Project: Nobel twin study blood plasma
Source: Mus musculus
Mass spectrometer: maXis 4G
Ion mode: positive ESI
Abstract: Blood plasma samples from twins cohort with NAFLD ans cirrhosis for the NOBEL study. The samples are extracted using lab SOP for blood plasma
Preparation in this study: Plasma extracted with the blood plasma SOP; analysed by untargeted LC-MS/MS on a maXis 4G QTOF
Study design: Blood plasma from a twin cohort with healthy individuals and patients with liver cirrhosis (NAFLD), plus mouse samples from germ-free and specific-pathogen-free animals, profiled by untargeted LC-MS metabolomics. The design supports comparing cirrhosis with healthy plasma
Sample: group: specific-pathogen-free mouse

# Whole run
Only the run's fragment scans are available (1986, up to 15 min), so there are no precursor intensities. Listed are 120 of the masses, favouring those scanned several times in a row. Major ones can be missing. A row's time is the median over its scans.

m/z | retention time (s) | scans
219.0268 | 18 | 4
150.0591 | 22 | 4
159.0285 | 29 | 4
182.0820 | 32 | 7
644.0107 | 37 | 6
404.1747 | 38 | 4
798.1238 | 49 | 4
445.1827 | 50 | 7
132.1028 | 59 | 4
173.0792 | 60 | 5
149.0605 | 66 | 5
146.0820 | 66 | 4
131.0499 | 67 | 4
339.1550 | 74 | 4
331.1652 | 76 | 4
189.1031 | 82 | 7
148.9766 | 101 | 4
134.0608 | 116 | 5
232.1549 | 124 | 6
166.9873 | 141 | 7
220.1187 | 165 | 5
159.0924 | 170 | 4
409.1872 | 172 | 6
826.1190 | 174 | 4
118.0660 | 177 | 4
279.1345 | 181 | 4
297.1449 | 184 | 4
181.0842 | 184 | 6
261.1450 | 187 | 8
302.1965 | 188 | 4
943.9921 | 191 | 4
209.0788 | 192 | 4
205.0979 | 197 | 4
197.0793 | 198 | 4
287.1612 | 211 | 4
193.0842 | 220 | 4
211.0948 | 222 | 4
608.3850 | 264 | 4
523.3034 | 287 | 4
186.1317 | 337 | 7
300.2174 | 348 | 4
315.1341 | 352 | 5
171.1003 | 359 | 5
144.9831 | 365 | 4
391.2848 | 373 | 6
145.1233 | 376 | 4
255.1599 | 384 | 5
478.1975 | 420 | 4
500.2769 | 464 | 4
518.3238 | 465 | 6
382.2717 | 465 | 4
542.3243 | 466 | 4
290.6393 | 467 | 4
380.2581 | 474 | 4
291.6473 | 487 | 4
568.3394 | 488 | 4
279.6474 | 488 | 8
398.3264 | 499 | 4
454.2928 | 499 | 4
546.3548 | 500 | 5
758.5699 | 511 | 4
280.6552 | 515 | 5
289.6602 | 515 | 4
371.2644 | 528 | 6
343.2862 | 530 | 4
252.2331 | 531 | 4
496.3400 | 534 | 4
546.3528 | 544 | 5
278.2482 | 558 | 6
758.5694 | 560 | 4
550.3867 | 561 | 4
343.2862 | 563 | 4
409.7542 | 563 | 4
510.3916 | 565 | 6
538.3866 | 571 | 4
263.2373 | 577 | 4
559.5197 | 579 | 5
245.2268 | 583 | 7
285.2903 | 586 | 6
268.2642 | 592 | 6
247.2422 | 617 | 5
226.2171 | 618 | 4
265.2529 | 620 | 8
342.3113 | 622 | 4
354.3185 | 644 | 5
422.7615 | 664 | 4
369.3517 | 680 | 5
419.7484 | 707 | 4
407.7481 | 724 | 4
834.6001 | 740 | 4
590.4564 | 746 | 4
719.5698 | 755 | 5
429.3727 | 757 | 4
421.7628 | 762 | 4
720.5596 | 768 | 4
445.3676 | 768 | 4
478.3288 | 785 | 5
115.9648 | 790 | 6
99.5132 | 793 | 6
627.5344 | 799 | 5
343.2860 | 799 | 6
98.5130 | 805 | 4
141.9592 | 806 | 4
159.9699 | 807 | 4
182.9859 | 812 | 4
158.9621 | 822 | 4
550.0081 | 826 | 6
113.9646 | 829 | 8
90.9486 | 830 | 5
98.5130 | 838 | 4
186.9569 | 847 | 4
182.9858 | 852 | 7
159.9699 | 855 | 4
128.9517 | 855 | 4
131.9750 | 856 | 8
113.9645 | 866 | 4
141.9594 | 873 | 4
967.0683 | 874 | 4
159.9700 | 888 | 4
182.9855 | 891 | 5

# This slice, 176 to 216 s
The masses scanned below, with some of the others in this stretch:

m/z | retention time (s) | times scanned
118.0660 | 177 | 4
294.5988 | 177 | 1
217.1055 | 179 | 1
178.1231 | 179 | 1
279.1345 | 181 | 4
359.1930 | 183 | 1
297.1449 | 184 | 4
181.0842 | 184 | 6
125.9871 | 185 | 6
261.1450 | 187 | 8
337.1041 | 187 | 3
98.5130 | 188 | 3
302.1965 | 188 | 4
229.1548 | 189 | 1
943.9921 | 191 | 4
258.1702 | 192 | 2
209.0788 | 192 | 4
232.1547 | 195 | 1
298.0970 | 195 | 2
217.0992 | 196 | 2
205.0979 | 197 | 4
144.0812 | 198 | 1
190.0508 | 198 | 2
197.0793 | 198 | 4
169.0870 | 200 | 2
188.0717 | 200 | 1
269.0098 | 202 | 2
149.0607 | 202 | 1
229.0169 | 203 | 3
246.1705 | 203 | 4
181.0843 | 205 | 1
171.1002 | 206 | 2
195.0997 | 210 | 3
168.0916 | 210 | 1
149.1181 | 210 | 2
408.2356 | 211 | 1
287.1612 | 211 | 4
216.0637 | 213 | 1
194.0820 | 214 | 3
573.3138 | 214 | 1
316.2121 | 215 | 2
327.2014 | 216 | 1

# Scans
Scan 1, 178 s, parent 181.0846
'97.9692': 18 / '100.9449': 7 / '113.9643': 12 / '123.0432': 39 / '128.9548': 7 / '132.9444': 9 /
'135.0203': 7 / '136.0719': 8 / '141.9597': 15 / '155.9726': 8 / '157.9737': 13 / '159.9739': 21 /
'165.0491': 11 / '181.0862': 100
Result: Likely inorganic or metal-containing ion. A better scan would help confirm this. Confidence 0.63.

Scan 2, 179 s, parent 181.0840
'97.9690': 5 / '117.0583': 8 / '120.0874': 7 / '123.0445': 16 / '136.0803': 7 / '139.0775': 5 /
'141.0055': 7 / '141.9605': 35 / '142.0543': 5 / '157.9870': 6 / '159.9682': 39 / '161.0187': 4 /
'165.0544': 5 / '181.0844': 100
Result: Likely inorganic or metal-containing ion. A better scan would help confirm this. Confidence 0.77.

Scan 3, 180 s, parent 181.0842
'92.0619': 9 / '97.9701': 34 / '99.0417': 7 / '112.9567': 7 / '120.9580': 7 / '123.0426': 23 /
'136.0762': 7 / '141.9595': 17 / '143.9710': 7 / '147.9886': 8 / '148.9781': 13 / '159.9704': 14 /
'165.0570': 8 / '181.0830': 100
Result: Likely inorganic or metal-containing ion. A better scan would help confirm this. Confidence 0.75.

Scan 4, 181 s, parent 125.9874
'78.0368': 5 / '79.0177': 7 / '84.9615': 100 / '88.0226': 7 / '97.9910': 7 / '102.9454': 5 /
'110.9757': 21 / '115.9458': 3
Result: Likely inorganic or metal-containing ion. Confidence 0.80.

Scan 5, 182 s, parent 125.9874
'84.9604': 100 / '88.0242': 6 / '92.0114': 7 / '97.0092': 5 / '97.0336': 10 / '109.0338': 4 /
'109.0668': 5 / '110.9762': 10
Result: Ion formula probably C3H6Cl2N+. A better scan would help confirm this. Confidence 0.88.
Peaks:
  84.9604 CH3Cl2+ (C2H3N lost)

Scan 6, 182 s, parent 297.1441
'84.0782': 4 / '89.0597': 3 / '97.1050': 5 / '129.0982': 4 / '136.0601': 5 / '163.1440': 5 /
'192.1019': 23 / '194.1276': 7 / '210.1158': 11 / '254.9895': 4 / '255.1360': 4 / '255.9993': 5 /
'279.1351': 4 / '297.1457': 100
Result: Ion formula probably C14H21N2O5+. This spectrum alone may not be enough to confirm it.

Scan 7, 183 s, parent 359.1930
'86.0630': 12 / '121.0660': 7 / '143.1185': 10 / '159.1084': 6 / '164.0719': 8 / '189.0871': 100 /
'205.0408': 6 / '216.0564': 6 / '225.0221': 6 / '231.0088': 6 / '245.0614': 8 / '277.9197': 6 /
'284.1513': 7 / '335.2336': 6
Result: Small ions: 121.0660 C8H9O+.

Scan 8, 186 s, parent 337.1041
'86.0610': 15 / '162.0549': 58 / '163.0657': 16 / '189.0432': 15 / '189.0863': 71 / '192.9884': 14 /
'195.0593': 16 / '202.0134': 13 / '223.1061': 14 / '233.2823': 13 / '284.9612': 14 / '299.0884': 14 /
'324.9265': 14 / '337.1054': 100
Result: Small ions: 86.0610 C4H8NO+.

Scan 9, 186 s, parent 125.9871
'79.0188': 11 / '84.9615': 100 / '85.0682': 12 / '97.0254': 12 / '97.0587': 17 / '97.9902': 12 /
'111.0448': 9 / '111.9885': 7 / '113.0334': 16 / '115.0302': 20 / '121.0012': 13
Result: Ion formula probably C3H6Cl2N+. A better scan would help confirm this. Confidence 0.87.
Peaks:
  84.9615 CH3Cl2+ (C2H3N lost)

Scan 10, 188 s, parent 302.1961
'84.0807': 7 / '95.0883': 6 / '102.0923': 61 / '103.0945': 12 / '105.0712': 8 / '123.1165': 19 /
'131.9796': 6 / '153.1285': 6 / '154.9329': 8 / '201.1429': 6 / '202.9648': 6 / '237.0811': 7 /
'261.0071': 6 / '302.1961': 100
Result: Ion formula probably C15H28NO5+. Confidence 0.87.
Candidates for C15H27NO5 [M+H]+, with the chance of each:
  CCON1C(C)(C)CC(OC(=O)CCC(=O)O)CC1(C)C 0.08
  CC1(C)CC(OC(=O)CCC(=O)O)CC(C)(C)N1CCO 0.06
  other 0.86
Peaks:
  302.1961 C15H28NO5+ (precursor)
  153.1285 C10H17O+ (C5H11NO4 lost)
  105.0712 C8H9+
  102.0923 C5H12NO+
  84.0807 C5H10N+

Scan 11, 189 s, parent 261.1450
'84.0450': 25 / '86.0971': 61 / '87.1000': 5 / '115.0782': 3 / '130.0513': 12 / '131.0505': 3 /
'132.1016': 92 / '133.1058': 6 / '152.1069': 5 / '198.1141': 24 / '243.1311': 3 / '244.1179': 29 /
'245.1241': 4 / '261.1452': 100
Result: Level 2: gamma-Glutamylleucine | C11H20N2O5 | [M+H]+ | CC(C)CC(N=C(O)CCC(N)C(=O)O)C(=O)O Stereochemistry is not determined. Belongs to Organic acids and derivatives / Carboxylic acids and derivatives.
Peaks:
  261.1452 C11H21N2O5+ (precursor)
  198.1141 C10H16NO3+ (CH5NO2 lost)
  152.1069 C9H14NO+ (C2H7NO4 lost)
  130.0513 C5H8NO3+ (C6H13NO2 lost)
  86.0971 C5H12N+ (C6H9NO5 lost)
  84.0450 C4H6NO+ (C7H15NO4 lost)

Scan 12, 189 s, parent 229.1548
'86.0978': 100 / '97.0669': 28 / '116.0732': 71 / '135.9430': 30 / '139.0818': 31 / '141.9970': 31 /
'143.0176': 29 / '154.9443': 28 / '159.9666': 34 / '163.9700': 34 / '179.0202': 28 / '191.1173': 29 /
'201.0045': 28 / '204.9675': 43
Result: No annotation.

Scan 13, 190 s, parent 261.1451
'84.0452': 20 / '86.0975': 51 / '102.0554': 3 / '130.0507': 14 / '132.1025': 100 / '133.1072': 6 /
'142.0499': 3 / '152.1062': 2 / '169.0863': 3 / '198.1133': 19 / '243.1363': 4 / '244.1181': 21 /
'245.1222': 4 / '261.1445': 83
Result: Level 2: gamma-Glutamylleucine | C11H20N2O5 | [M+H]+ | CC(C)CC(N=C(O)CCC(N)C(=O)O)C(=O)O Isomers are not excluded. Compound class: Carboxylic acids and derivatives.
Peaks:
  261.1445 C11H21N2O5+ (precursor)
  244.1181 C11H18NO5+ (NH3 lost)
  243.1363 C11H19N2O4+ (H2O lost)
  198.1133 C10H16NO3+ (CH5NO2 lost)
  169.0863 C9H13O3+ (C2H8N2O2 lost)
  142.0499 C6H8NO3+ (C5H13NO2 lost)
  132.1025 C6H14NO2+ (C5H7NO3 lost)
  130.0507 C5H8NO3+ (C6H13NO2 lost)
  102.0554 C4H8NO2+ (C7H13NO3 lost)
  86.0975 C5H12N+ (C6H9NO5 lost)
  84.0452 C4H6NO+ (C7H15NO4 lost)

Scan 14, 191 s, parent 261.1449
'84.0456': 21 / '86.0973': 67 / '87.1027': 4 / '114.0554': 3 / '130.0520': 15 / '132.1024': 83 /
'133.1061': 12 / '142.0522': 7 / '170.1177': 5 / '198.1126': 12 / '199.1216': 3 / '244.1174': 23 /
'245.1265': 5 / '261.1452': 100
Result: gamma-Glutamylleucine, C11H20N2O5, [M+H]+, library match (level 2). SMILES CC(C)CC(N=C(O)CCC(N)C(=O)O)C(=O)O A positional isomer or stereoisomer could give the same spectrum. (Carboxylic acids and derivatives).
Peaks:
  261.1452 C11H21N2O5+ (precursor)
  198.1126 C10H16NO3+ (CH5NO2 lost)
  170.1177 C9H16NO2+ (C2H5NO3 lost)
  132.1024 C6H14NO2+ (C5H7NO3 lost)
  86.0973 C5H12N+ (C6H9NO5 lost)
  84.0456 C4H6NO+ (C7H15NO4 lost)

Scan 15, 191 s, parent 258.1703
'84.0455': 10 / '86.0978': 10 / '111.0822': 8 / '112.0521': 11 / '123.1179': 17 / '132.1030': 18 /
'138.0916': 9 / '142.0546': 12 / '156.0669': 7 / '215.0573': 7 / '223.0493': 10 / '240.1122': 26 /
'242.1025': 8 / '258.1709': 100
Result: Ion formula probably C13H24NO4+.

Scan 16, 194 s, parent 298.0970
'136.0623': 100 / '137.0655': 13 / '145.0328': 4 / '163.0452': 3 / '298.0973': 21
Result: Best structure, with high confidence: 5'-methylthioadenosine, CSCC1OC(n2cnc3c(N)ncnc32)C(O)C1O (C11H15N5O3S, [M+H]+). Confidence 0.93. Class: 5'-deoxyribonucleosides.
Candidates for C11H15N5O3S [M+H]+, with the chance of each:
  5'-methylthioadenosine, CSCC1OC(n2cnc3c(N)ncnc32)C(O)C1O 0.93
  other 0.07
Peaks:
  298.0973 C11H16N5O3S+ (precursor)
  136.0623 C5H6N5+ protonated adenine

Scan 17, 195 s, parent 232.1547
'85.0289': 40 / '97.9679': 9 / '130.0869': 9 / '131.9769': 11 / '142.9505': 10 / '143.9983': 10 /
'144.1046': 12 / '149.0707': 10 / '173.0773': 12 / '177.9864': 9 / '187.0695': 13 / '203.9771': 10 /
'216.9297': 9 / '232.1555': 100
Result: Ion formula probably C11H22NO4+.

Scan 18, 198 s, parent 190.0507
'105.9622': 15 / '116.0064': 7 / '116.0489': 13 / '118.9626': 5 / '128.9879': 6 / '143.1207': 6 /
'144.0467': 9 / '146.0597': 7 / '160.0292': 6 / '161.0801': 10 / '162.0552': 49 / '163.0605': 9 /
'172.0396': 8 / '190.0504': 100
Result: C10H8NO3+; most likely C10H7NO3 as [M+H]+. No structure assigned.

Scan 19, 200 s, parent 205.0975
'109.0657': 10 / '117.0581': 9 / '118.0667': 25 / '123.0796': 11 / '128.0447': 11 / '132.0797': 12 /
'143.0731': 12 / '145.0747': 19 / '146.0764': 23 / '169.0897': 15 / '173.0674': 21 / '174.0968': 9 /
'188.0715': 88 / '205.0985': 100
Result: Composition C11H13N2O2+; not identified further. Confidence 1.00.
Peaks:
  205.0985 C11H13N2O2+ (precursor)
  188.0715 C11H10NO2+ (NH3 lost)
  143.0731 C10H9N+•
  118.0667 C8H8N+ (C3H5NO2 lost)
  117.0581 C8H7N+•
  109.0657 C7H9O+ (C4H4N2O lost)

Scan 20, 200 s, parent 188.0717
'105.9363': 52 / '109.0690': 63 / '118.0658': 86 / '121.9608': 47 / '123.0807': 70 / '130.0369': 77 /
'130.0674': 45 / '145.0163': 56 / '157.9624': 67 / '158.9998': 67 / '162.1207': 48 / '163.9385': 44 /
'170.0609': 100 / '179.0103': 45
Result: Neutral losses: H2O to 170.0609. Small ions: 118.0658 C8H8N+.

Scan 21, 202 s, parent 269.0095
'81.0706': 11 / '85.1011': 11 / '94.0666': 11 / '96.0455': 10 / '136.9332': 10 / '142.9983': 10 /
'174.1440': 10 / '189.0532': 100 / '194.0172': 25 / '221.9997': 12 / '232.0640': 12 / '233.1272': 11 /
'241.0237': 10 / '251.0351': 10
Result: Neutral losses: SO3 to 189.0532. Small ions: 142.9983 C5H3O5+.

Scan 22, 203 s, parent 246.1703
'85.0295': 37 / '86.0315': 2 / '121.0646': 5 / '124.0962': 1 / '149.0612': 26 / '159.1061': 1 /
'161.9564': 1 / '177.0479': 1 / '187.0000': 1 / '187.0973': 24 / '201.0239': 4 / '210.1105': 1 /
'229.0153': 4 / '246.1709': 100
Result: Composition C12H24NO4+; not identified further. Confidence 0.98.
Peaks:
  246.1709 C12H24NO4+ (precursor)
  187.0973 C9H15O4+ (C3H9N lost)
  121.0646 C8H9O+
  85.0295 C4H5O2+ (C8H19NO2 lost)

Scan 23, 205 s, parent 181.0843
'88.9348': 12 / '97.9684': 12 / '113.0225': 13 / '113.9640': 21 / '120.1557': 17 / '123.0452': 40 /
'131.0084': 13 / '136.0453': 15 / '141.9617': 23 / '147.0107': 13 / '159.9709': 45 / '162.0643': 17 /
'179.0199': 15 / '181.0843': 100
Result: Neutral losses: C5H8 to 113.0225. Small ions: 123.0452 C7H7O2+.

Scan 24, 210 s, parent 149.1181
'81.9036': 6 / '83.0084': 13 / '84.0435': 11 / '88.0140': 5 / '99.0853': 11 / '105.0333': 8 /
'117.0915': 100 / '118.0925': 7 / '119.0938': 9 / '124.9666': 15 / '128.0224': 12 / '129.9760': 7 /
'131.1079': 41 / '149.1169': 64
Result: C7H17O3+; most likely C7H16O3 as [M+H]+. No structure assigned. A better scan would help confirm this. Confidence 0.90.
Peaks:
  149.1169 C7H17O3+ (precursor)
  131.1079 C7H15O2+ (H2O lost)
  117.0915 C6H13O2+ (CH4O lost)

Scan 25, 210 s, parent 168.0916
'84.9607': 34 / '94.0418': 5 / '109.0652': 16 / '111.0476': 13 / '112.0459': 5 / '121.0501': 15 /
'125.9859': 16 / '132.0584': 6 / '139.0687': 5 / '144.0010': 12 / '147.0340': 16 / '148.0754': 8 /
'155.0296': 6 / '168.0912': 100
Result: Not annotated.

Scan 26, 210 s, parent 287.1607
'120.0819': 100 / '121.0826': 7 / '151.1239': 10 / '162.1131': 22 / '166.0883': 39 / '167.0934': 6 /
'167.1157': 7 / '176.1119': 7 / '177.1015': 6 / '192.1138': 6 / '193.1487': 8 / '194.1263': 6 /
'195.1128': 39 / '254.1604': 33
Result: Small ions: 151.1239 C9H15N2+, 120.0819 C8H10N+. Possible markers: 120.0819 (phenylalanine immonium).

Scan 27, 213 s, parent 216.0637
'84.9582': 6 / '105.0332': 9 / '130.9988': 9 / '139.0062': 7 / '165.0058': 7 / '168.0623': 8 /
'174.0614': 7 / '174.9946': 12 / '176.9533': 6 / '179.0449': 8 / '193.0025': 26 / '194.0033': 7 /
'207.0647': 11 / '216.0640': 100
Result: Composition C10H11NNaO3+; not identified further. Another ion of the same compound would help confirm this.

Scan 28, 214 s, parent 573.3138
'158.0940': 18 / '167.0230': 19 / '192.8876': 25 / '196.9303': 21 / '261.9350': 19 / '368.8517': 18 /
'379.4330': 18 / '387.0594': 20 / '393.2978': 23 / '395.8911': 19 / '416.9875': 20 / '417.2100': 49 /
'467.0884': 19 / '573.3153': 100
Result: Ion formula probably C27H41N8O6+. A better scan would help confirm this.

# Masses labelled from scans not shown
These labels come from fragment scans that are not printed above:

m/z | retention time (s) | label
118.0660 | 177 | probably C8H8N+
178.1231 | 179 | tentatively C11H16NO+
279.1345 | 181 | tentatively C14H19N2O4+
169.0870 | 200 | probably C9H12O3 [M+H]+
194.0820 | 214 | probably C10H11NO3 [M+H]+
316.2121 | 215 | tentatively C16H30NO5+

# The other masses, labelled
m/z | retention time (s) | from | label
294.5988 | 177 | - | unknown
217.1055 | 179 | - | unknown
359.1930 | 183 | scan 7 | unknown
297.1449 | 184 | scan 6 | tentatively C14H21N2O5+
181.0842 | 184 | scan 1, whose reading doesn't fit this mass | unknown
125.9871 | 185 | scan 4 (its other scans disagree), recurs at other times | probably an inorganic or metal-containing ion (perhaps background, or a peak's tail)
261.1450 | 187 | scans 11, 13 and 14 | putatively gamma-Glutamylleucine or an isomer, C11H20N2O5 [M+H]+
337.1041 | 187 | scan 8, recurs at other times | unknown (perhaps background, or a peak's tail)
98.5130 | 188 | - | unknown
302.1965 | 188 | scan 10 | tentatively C15H28NO5+
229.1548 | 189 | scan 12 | unknown
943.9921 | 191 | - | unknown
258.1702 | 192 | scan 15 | tentatively C13H24NO4+
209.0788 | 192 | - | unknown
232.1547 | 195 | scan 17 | tentatively C11H22NO4+
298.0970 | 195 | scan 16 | 5'-methylthioadenosine, C11H15N5O3S [M+H]+
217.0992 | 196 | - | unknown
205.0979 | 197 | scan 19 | C11H13N2O2+
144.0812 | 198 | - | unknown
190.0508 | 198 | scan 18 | probably C10H7NO3 [M+H]+
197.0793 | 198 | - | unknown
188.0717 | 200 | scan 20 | unknown
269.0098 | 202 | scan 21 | unknown
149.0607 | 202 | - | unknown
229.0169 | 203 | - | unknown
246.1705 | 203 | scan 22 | C12H24NO4+
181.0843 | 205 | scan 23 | unknown
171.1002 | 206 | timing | probably [M+Na]+ of the molecule that gives 149.1181 (C7H16O3)
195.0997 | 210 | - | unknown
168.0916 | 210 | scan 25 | unknown
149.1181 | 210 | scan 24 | probably C7H16O3 [M+H]+
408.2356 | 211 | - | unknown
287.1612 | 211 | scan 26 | unknown
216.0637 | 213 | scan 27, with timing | probably [M+Na]+ of the molecule that gives 194.0820 (C10H11NO3)
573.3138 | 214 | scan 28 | tentatively C27H41N8O6+
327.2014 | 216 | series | probably a PEG-type polymer or detergent, in a series with steps of C2H4O

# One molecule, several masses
- At 210 s, 2 masses probably come from one molecule, C7H16O3: 149.1181 [M+H]+ and 171.1002 [M+Na]+.
- At 214 s, 2 masses probably come from one molecule, C10H11NO3: 194.0820 [M+H]+ and 216.0637 [M+Na]+.